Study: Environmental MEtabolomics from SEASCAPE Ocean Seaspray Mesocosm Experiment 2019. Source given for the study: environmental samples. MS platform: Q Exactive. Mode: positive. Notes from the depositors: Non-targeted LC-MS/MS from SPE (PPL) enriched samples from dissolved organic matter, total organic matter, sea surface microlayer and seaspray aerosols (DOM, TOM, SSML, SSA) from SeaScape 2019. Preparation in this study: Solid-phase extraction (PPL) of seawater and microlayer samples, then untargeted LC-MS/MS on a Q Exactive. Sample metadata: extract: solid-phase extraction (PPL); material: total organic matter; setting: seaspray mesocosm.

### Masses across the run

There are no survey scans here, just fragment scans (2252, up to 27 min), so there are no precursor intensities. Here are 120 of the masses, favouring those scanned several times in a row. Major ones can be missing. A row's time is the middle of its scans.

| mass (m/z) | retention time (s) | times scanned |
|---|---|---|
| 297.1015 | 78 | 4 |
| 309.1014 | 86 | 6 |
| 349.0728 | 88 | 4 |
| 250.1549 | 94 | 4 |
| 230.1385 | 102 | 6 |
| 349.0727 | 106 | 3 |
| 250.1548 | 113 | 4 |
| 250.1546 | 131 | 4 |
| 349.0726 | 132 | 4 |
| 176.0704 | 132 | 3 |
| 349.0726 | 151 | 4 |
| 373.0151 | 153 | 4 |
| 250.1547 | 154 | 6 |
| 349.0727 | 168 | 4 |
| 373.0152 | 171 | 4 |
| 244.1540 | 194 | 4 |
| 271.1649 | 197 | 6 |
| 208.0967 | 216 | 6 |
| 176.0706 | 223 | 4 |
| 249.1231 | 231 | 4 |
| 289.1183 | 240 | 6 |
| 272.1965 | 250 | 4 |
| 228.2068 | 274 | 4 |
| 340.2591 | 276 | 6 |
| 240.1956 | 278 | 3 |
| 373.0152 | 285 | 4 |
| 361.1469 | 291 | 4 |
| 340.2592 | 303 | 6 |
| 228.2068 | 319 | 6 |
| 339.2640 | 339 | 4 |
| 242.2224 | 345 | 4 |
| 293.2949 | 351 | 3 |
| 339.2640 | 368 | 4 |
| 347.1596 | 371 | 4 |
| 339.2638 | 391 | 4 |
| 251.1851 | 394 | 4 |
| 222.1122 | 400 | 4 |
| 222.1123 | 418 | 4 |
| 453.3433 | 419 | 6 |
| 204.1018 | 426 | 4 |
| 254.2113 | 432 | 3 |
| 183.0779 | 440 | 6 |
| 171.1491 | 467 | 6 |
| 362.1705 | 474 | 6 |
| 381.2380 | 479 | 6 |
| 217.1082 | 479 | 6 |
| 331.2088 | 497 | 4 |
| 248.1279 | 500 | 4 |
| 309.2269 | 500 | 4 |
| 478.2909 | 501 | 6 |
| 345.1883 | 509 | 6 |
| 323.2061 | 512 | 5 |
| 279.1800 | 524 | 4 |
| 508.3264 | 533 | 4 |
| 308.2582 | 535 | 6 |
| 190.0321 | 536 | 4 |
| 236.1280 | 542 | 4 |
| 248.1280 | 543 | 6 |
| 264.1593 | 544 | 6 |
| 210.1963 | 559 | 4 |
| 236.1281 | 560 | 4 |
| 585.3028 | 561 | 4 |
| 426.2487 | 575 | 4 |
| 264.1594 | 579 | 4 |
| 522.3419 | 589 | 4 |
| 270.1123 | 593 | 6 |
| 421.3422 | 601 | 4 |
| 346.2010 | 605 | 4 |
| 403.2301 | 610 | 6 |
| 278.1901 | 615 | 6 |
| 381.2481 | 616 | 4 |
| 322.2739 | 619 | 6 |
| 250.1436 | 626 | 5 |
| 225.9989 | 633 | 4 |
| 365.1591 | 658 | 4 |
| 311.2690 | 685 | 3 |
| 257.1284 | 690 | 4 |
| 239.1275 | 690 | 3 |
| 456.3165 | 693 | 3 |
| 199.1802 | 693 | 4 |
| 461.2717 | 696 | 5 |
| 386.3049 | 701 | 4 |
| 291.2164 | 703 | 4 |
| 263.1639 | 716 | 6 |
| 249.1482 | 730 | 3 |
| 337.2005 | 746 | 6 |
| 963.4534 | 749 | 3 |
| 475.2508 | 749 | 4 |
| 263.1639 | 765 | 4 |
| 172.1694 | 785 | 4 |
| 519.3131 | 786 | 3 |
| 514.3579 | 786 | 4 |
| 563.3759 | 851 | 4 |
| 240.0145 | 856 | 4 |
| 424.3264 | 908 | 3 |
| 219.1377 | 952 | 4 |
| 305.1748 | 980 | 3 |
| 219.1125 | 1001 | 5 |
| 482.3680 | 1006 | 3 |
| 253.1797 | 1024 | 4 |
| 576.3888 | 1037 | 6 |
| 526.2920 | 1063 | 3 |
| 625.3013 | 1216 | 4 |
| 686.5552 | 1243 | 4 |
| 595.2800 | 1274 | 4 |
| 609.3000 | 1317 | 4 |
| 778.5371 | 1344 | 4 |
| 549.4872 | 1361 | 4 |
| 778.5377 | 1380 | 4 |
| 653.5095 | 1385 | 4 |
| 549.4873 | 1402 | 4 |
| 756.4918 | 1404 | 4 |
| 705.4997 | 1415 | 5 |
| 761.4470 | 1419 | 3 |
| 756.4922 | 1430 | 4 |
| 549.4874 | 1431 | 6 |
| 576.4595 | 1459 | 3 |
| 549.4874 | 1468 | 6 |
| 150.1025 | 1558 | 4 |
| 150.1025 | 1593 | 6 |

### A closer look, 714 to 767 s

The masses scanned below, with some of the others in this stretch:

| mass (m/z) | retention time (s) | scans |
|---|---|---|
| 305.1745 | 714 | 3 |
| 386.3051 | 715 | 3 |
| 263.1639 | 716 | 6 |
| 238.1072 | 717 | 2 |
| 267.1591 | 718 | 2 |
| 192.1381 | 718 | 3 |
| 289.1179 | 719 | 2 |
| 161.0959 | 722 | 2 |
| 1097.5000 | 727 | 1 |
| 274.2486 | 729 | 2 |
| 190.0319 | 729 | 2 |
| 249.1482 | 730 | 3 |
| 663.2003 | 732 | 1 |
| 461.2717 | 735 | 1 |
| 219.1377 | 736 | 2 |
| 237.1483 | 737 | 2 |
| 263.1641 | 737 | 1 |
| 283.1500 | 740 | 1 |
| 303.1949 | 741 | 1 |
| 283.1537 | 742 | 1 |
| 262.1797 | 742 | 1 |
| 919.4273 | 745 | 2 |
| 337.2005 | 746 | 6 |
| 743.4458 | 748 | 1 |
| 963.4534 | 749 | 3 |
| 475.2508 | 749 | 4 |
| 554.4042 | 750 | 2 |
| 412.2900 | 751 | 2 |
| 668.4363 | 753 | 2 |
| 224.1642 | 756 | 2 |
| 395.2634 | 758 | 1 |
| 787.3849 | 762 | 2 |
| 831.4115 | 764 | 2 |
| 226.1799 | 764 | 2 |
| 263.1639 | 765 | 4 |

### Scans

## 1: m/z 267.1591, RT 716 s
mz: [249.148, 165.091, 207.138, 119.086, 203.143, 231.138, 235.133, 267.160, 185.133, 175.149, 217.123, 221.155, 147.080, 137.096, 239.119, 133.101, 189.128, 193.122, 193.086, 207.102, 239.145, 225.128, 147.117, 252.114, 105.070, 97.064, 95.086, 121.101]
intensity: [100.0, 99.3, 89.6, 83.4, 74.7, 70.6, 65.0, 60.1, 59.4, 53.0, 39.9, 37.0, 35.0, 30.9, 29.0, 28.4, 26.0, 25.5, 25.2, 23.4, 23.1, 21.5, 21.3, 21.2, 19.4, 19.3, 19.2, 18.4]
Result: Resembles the [M+H]+ spectrum of Terrecyclic Acid (C=C1C(=O)CC2C3CCC(C(=O)O)C12CC3(C)C, m/z 249.1485); the precursor differs by +H2O. (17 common, 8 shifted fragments) Ion formula C15H23O4+. The scaffold is a hypothesis.
Peak formulas, by exact mass: 95.086 C7H11+; 105.070 C8H9+; 119.086 C9H11+; 121.101 C9H13+; 133.101 C10H13+; 137.096 C9H13O+; 147.080 C10H11O+; 147.117 C11H15+; 165.091 C10H13O2+; 175.149 C13H19+ (loss of C2H4O4); 185.133 C14H17+; 189.128 C13H17O+ (loss of C2H6O3); 193.086 C11H13O3+ (loss of C4H10O); 193.122 C12H17O2+ (loss of C3H6O2); 203.143 C14H19O+ (loss of CH2O2 + H2O); 207.138 C13H19O2+ (loss of C2H4O2); 231.138 C15H19O2+ (loss of 2 H2O); 249.148 C15H21O3+ (loss of H2O); 267.160 C15H23O4+ precursor

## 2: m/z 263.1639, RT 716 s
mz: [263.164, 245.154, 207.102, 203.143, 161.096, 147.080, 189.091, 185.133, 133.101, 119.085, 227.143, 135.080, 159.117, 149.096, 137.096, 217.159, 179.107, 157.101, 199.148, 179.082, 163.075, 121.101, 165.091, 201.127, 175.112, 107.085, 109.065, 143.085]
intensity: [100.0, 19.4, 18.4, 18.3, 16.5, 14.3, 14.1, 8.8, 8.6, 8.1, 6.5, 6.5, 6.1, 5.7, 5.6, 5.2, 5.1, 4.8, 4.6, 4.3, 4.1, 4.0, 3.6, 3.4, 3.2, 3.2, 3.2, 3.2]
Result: Ion formula C16H23O3+; adduct and structure open. Confidence 1.00.
Peak formulas, by exact mass: 107.085 C8H11+; 109.065 C7H9O+; 119.085 C9H11+; 121.101 C9H13+; 133.101 C10H13+; 135.080 C9H11O+; 137.096 C9H13O+; 143.085 C11H11+; 147.080 C10H11O+; 149.096 C10H13O+; 157.101 C12H13+; 159.117 C12H15+; 161.096 C11H13O+; 163.075 C10H11O2+; 165.091 C10H13O2+ (loss of C6H10O); 175.112 C12H15O+ (loss of C4H8O2); 179.107 C11H15O2+ (loss of C5H8O); 185.133 C14H17+ (loss of C2H6O3); 189.091 C12H13O2+ (loss of C4H10O); 199.148 C15H19+ (loss of CH2O2 + H2O); 201.127 C14H17O+ (loss of C2H6O2); 203.143 C14H19O+ (loss of C2H4O2); 207.102 C12H15O3+ (loss of C4H8); 217.159 C15H21O+ (loss of CH2O2); 227.143 C16H19O+ (loss of 2 H2O); 245.154 C16H21O2+ (loss of H2O); 263.164 C16H23O3+ precursor

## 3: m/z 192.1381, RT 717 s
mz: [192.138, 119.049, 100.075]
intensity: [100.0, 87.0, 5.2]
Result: Ion formula C12H18NO+; adduct and structure open. Confidence 1.00. Class: Benzene and substituted derivatives.
Peak formulas, by exact mass: 100.075 C5H10NO+ (loss of C7H8); 119.049 C8H7O+ (loss of C4H11N); 192.138 C12H18NO+ precursor

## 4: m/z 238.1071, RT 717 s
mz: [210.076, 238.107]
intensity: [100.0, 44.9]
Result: Ion formula C12H16NO4+; adduct and structure open. Confidence 1.00.
Peak formulas, by exact mass: 210.076 C10H12NO4+ (loss of C2H4); 238.107 C12H16NO4+ precursor
Chance of each structure for C12H15NO4 [M+H]+: 5-O-ethyl 3-O-methyl 2,6-dimethylpyridine-3,5-dicarboxylate, CCOC(=O)c1cc(C(=O)OC)c(C)nc1C, p=21%; none of these, p=79%

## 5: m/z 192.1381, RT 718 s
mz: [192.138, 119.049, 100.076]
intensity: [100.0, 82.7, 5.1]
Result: Ion formula C12H18NO+; adduct and structure open. Confidence 1.00. Class: Benzene and substituted derivatives.
Peak formulas, by exact mass: 100.076 C5H10NO+ (loss of C7H8); 119.049 C8H7O+ (loss of C4H11N); 192.138 C12H18NO+ precursor

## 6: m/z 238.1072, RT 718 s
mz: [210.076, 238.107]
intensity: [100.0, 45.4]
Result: Ion formula C12H16NO4+; adduct and structure open. Confidence 1.00.
Peak formulas, by exact mass: 210.076 C10H12NO4+ (loss of C2H4); 238.107 C12H16NO4+ precursor
Chance of each structure for C12H15NO4 [M+H]+: 5-O-ethyl 3-O-methyl 2,6-dimethylpyridine-3,5-dicarboxylate, CCOC(=O)c1cc(C(=O)OC)c(C)nc1C, p=21%; none of these, p=79%

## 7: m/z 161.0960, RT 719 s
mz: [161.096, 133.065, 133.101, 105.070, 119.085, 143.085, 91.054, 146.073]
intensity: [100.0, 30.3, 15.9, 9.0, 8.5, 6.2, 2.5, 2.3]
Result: Ion formula C11H13O+; adduct and structure open. Confidence 1.00.
Peak formulas, by exact mass: 91.054 C7H7+ (loss of C4H6O); 105.070 C8H9+ (loss of C3H4O); 119.085 C9H11+ (loss of C2H2O); 133.065 C9H9O+ (loss of C2H4); 133.101 C10H13+ (loss of CO); 143.085 C11H11+ (loss of H2O); 161.096 C11H13O+ precursor

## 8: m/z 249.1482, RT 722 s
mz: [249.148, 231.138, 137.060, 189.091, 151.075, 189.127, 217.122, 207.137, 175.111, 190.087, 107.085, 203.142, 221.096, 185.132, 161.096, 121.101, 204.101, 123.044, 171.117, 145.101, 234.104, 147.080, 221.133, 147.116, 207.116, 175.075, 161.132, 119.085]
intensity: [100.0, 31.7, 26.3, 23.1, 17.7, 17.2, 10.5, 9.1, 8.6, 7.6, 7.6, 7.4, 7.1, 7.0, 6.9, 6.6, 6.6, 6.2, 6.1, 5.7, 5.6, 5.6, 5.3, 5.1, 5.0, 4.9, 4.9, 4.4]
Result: Ion formula C15H21O3+; adduct and structure open. Confidence 1.00.
Peak formulas, by exact mass: 107.085 C8H11+; 119.085 C9H11+; 121.101 C9H13+; 123.044 C7H7O2+; 137.060 C8H9O2+; 145.101 C11H13+; 147.080 C10H11O+; 147.116 C11H15+; 151.075 C9H11O2+ (loss of C6H10O); 161.096 C11H13O+ (loss of C4H8O2); 161.132 C12H17+ (loss of C3H4O3); 171.117 C13H15+ (loss of C2H6O3); 175.075 C11H11O2+ (loss of C4H10O); 175.111 C12H15O+ (loss of C3H6O2); 185.132 C14H17+ (loss of CH2O2 + H2O); 189.091 C12H13O2+ (loss of C3H8O); 189.127 C13H17O+ (loss of C2H4O2); 203.142 C14H19O+ (loss of CH2O2); 207.137 C13H19O2+ (loss of C2H2O); 217.122 C14H17O2+ (loss of CH4O); 231.138 C15H19O2+ (loss of H2O); 249.148 C15H21O3+ precursor

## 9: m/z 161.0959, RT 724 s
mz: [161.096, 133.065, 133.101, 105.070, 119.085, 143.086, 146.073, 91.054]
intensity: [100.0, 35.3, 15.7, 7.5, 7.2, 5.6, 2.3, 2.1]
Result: Ion formula C11H13O+; adduct and structure open. Confidence 1.00.
Peak formulas, by exact mass: 91.054 C7H7+ (loss of C4H6O); 105.070 C8H9+ (loss of C3H4O); 119.085 C9H11+ (loss of C2H2O); 133.065 C9H9O+ (loss of C2H4); 133.101 C10H13+ (loss of CO); 143.086 C11H11+ (loss of H2O); 161.096 C11H13O+ precursor

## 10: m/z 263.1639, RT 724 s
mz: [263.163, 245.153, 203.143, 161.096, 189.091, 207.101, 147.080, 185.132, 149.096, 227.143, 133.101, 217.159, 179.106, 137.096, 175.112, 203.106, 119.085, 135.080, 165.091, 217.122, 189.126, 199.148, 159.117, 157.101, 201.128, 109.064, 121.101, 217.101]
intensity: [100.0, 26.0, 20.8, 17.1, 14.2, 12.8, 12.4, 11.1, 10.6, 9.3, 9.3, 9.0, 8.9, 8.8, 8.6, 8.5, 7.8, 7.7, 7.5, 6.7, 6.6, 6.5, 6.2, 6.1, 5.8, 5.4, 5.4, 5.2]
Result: Ion formula C16H23O3+; adduct and structure open. Confidence 1.00.
Peak formulas, by exact mass: 109.064 C7H9O+; 119.085 C9H11+; 121.101 C9H13+; 133.101 C10H13+; 135.080 C9H11O+; 137.096 C9H13O+; 147.080 C10H11O+; 149.096 C10H13O+; 157.101 C12H13+; 159.117 C12H15+; 161.096 C11H13O+; 165.091 C10H13O2+ (loss of C6H10O); 175.112 C12H15O+ (loss of C4H8O2); 179.106 C11H15O2+ (loss of C5H8O); 185.132 C14H17+ (loss of C2H6O3); 189.091 C12H13O2+ (loss of C4H10O); 189.126 C13H17O+ (loss of C3H6O2); 199.148 C15H19+ (loss of CH2O2 + H2O); 201.128 C14H17O+ (loss of C2H6O2); 203.106 C13H15O2+ (loss of C3H8O); 203.143 C14H19O+ (loss of C2H4O2); 207.101 C12H15O3+ (loss of C4H8); 217.122 C14H17O2+ (loss of C2H6O); 217.159 C15H21O+ (loss of CH2O2); 227.143 C16H19O+ (loss of 2 H2O); 245.153 C16H21O2+ (loss of H2O); 263.163 C16H23O3+ precursor

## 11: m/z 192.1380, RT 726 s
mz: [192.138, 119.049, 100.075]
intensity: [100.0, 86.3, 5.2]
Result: Ion formula C12H18NO+; adduct and structure open. Confidence 1.00. Class: Benzene and substituted derivatives.
Peak formulas, by exact mass: 100.075 C5H10NO+ (loss of C7H8); 119.049 C8H7O+ (loss of C4H11N); 192.138 C12H18NO+ precursor

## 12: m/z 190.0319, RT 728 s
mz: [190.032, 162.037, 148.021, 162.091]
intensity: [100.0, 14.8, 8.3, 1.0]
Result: Ion formula C10H8NOS+; adduct and structure open. Confidence 0.99.
Peak formulas, by exact mass: 148.021 C8H6NS+ (loss of C2H2O); 162.037 C9H8NS+ (loss of CO); 190.032 C10H8NOS+ precursor
Chance of each structure for C10H9NO2S [M+H-H2O]+: 3-(1,3-benzothiazol-2-yl)propanoic acid, O=C(O)CCc1nc2ccccc2s1, p=37%; none of these, p=63%

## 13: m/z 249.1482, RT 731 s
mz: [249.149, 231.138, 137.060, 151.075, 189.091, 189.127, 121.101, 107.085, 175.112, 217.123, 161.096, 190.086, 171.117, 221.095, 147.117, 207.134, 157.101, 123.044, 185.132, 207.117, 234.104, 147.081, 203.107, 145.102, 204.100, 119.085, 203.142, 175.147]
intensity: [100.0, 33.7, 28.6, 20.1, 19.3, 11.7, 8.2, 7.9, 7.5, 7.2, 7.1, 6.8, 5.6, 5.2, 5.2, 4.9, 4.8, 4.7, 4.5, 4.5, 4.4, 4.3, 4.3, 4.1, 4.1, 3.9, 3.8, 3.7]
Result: Ion formula C15H21O3+; adduct and structure open. Confidence 1.00.
Peak formulas, by exact mass: 107.085 C8H11+; 119.085 C9H11+; 121.101 C9H13+; 123.044 C7H7O2+; 137.060 C8H9O2+; 145.102 C11H13+; 147.081 C10H11O+; 147.117 C11H15+; 151.075 C9H11O2+ (loss of C6H10O); 157.101 C12H13+ (loss of C3H8O3); 161.096 C11H13O+ (loss of C4H8O2); 171.117 C13H15+ (loss of C2H6O3); 175.112 C12H15O+ (loss of C3H6O2); 175.147 C13H19+ (loss of C2H2O3); 185.132 C14H17+ (loss of CH2O2 + H2O); 189.091 C12H13O2+ (loss of C3H8O); 189.127 C13H17O+ (loss of C2H4O2); 203.107 C13H15O2+ (loss of C2H6O); 203.142 C14H19O+ (loss of CH2O2); 217.123 C14H17O2+ (loss of CH4O); 231.138 C15H19O2+ (loss of H2O); 249.149 C15H21O3+ precursor

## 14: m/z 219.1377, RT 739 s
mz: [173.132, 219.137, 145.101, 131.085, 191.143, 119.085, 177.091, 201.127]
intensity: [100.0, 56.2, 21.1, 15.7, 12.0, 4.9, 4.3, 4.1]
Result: Ion formula C14H19O2+; adduct and structure open. Confidence 1.00.
Peak formulas, by exact mass: 119.085 C9H11+; 131.085 C10H11+ (loss of C4H8O2); 145.101 C11H13+ (loss of C3H6O2); 173.132 C13H17+ (loss of CH2O2); 177.091 C11H13O2+ (loss of C3H6); 191.143 C13H19O+ (loss of CO); 201.127 C14H17O+ (loss of H2O); 219.137 C14H19O2+ precursor

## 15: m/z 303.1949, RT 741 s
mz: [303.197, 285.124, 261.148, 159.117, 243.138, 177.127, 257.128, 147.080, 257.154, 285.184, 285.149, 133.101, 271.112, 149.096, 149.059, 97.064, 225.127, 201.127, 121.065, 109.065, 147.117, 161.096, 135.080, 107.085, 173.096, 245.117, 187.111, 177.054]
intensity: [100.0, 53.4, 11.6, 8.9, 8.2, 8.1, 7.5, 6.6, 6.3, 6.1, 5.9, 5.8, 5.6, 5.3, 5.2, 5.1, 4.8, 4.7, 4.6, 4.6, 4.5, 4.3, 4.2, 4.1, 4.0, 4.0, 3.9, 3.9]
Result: C19H27O3+; most likely C19H26O3 as [M+H]+. No structure assigned.

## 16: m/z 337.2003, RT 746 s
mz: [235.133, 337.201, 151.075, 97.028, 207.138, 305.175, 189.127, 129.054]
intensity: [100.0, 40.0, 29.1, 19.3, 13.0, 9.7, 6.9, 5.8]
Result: Ion formula C19H29O5+; adduct and structure open. Confidence 1.00.
Peak formulas, by exact mass: 97.028 C5H5O2+; 129.054 C6H9O3+; 151.075 C9H11O2+; 189.127 C13H17O+; 207.138 C13H19O2+; 235.133 C14H19O3+; 305.175 C18H25O4+ (loss of CH4O); 337.201 C19H29O5+ precursor

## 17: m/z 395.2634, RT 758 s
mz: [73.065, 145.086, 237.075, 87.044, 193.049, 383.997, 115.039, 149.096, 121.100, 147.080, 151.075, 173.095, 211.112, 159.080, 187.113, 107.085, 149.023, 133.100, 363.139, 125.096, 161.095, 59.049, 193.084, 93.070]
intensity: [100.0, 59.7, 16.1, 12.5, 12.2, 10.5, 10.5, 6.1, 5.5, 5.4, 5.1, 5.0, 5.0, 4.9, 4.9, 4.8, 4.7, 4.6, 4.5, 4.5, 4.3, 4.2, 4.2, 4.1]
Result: Ion formula probably C19H39O8+. Confidence 0.55.
Peak formulas, by exact mass: 59.049 C3H7O+; 73.065 C4H9O+; 87.044 C4H7O2+; 93.070 C7H9+; 107.085 C8H11+; 115.039 C5H7O3+; 121.100 C9H13+; 125.096 C8H13O+; 133.100 C10H13+; 145.086 C7H13O3+; 147.080 C10H11O+; 149.023 C8H5O3+; 149.096 C10H13O+; 151.075 C9H11O2+; 159.080 C11H11O+; 161.095 C11H13O+; 211.112 C15H15O+

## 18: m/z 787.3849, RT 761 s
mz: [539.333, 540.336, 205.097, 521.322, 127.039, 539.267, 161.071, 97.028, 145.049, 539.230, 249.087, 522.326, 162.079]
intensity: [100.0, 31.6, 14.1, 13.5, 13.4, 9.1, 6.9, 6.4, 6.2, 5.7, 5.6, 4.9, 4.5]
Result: Low-mass fragments fit 145.049 C6H9O4+, 127.039 C6H7O3+, 97.028 C5H5O2+.

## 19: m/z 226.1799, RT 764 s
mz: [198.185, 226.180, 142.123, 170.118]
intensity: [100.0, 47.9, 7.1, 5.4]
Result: [M+H-H2O]+ of C13H25NO3; a weak lead is 5-(dibutylamino)-5-oxopentanoic acid, CCCCN(CCCC)C(=O)CCCC(=O)O or something close to it. Confidence 0.52. Class: Fatty Acyls.
Peak formulas, by exact mass: 142.123 C8H16NO+ (loss of C5H8O); 170.118 C9H16NO2+ (loss of C4H8); 198.185 C12H24NO+ (loss of CO); 226.180 C13H24NO2+ precursor
Chance of each structure for C13H25NO3 [M+H-H2O]+: 5-(dibutylamino)-5-oxopentanoic acid, CCCCN(CCCC)C(=O)CCCC(=O)O, p=36%; 5-[bis(2-methylpropyl)amino]-5-oxopentanoic acid, CC(C)CN(CC(C)C)C(=O)CCCC(=O)O, p=6%; none of these, p=58%

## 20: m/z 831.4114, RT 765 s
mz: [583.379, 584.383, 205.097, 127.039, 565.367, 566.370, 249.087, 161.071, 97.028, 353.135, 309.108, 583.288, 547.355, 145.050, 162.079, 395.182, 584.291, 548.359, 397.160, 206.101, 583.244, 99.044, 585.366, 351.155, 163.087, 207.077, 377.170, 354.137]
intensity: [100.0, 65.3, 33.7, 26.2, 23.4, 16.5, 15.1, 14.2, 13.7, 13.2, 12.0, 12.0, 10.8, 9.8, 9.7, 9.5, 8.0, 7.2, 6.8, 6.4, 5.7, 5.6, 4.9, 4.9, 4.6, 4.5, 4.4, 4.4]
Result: Low-mass fragments fit 145.050 C6H9O4+, 127.039 C6H7O3+, 99.044 C5H7O2+, 97.028 C5H5O2+.

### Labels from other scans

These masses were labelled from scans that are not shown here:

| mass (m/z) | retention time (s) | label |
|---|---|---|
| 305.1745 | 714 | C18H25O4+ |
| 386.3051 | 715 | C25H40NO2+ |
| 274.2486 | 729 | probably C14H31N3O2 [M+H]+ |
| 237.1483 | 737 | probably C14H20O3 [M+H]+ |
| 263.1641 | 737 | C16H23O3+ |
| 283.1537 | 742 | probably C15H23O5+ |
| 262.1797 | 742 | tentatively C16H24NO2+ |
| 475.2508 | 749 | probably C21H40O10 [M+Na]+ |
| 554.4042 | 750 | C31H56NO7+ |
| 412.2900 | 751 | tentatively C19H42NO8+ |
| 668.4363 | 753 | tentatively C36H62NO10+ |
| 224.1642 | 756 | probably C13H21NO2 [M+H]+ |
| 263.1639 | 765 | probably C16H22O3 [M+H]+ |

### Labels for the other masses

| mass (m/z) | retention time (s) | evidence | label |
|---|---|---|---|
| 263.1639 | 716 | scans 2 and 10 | C16H23O3+ |
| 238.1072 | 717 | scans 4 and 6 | C12H16NO4+ |
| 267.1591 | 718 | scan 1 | C15H23O4+ |
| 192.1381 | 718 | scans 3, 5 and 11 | C12H18NO+ |
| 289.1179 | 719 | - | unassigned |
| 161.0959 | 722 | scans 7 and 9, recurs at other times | C11H13O+ (perhaps background, or a peak's tail) |
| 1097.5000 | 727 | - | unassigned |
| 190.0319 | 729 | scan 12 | C10H8NOS+ |
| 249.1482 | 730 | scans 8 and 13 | C15H21O3+ |
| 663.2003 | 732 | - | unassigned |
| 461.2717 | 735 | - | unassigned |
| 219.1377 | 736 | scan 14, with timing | probably [M+H-H2O]+ of the molecule that gives 237.1483 (C14H20O3) |
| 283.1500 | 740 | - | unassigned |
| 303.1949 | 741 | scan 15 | probably C19H26O3 [M+H]+ |
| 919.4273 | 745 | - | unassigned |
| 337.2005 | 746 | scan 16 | C19H29O5+ |
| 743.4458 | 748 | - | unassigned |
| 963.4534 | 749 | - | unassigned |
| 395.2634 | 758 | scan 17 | tentatively C19H39O8+ |
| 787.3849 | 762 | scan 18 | unassigned |
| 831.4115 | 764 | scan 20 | unassigned |
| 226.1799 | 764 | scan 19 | tentatively 5-(dibutylamino)-5-oxopentanoic acid or an isomer, C13H25NO3 [M+H-H2O]+ |

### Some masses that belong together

- At 737 s, 2 masses probably come from one molecule, C14H20O3: 237.1483 [M+H]+ and 219.1377 [M+H-H2O]+.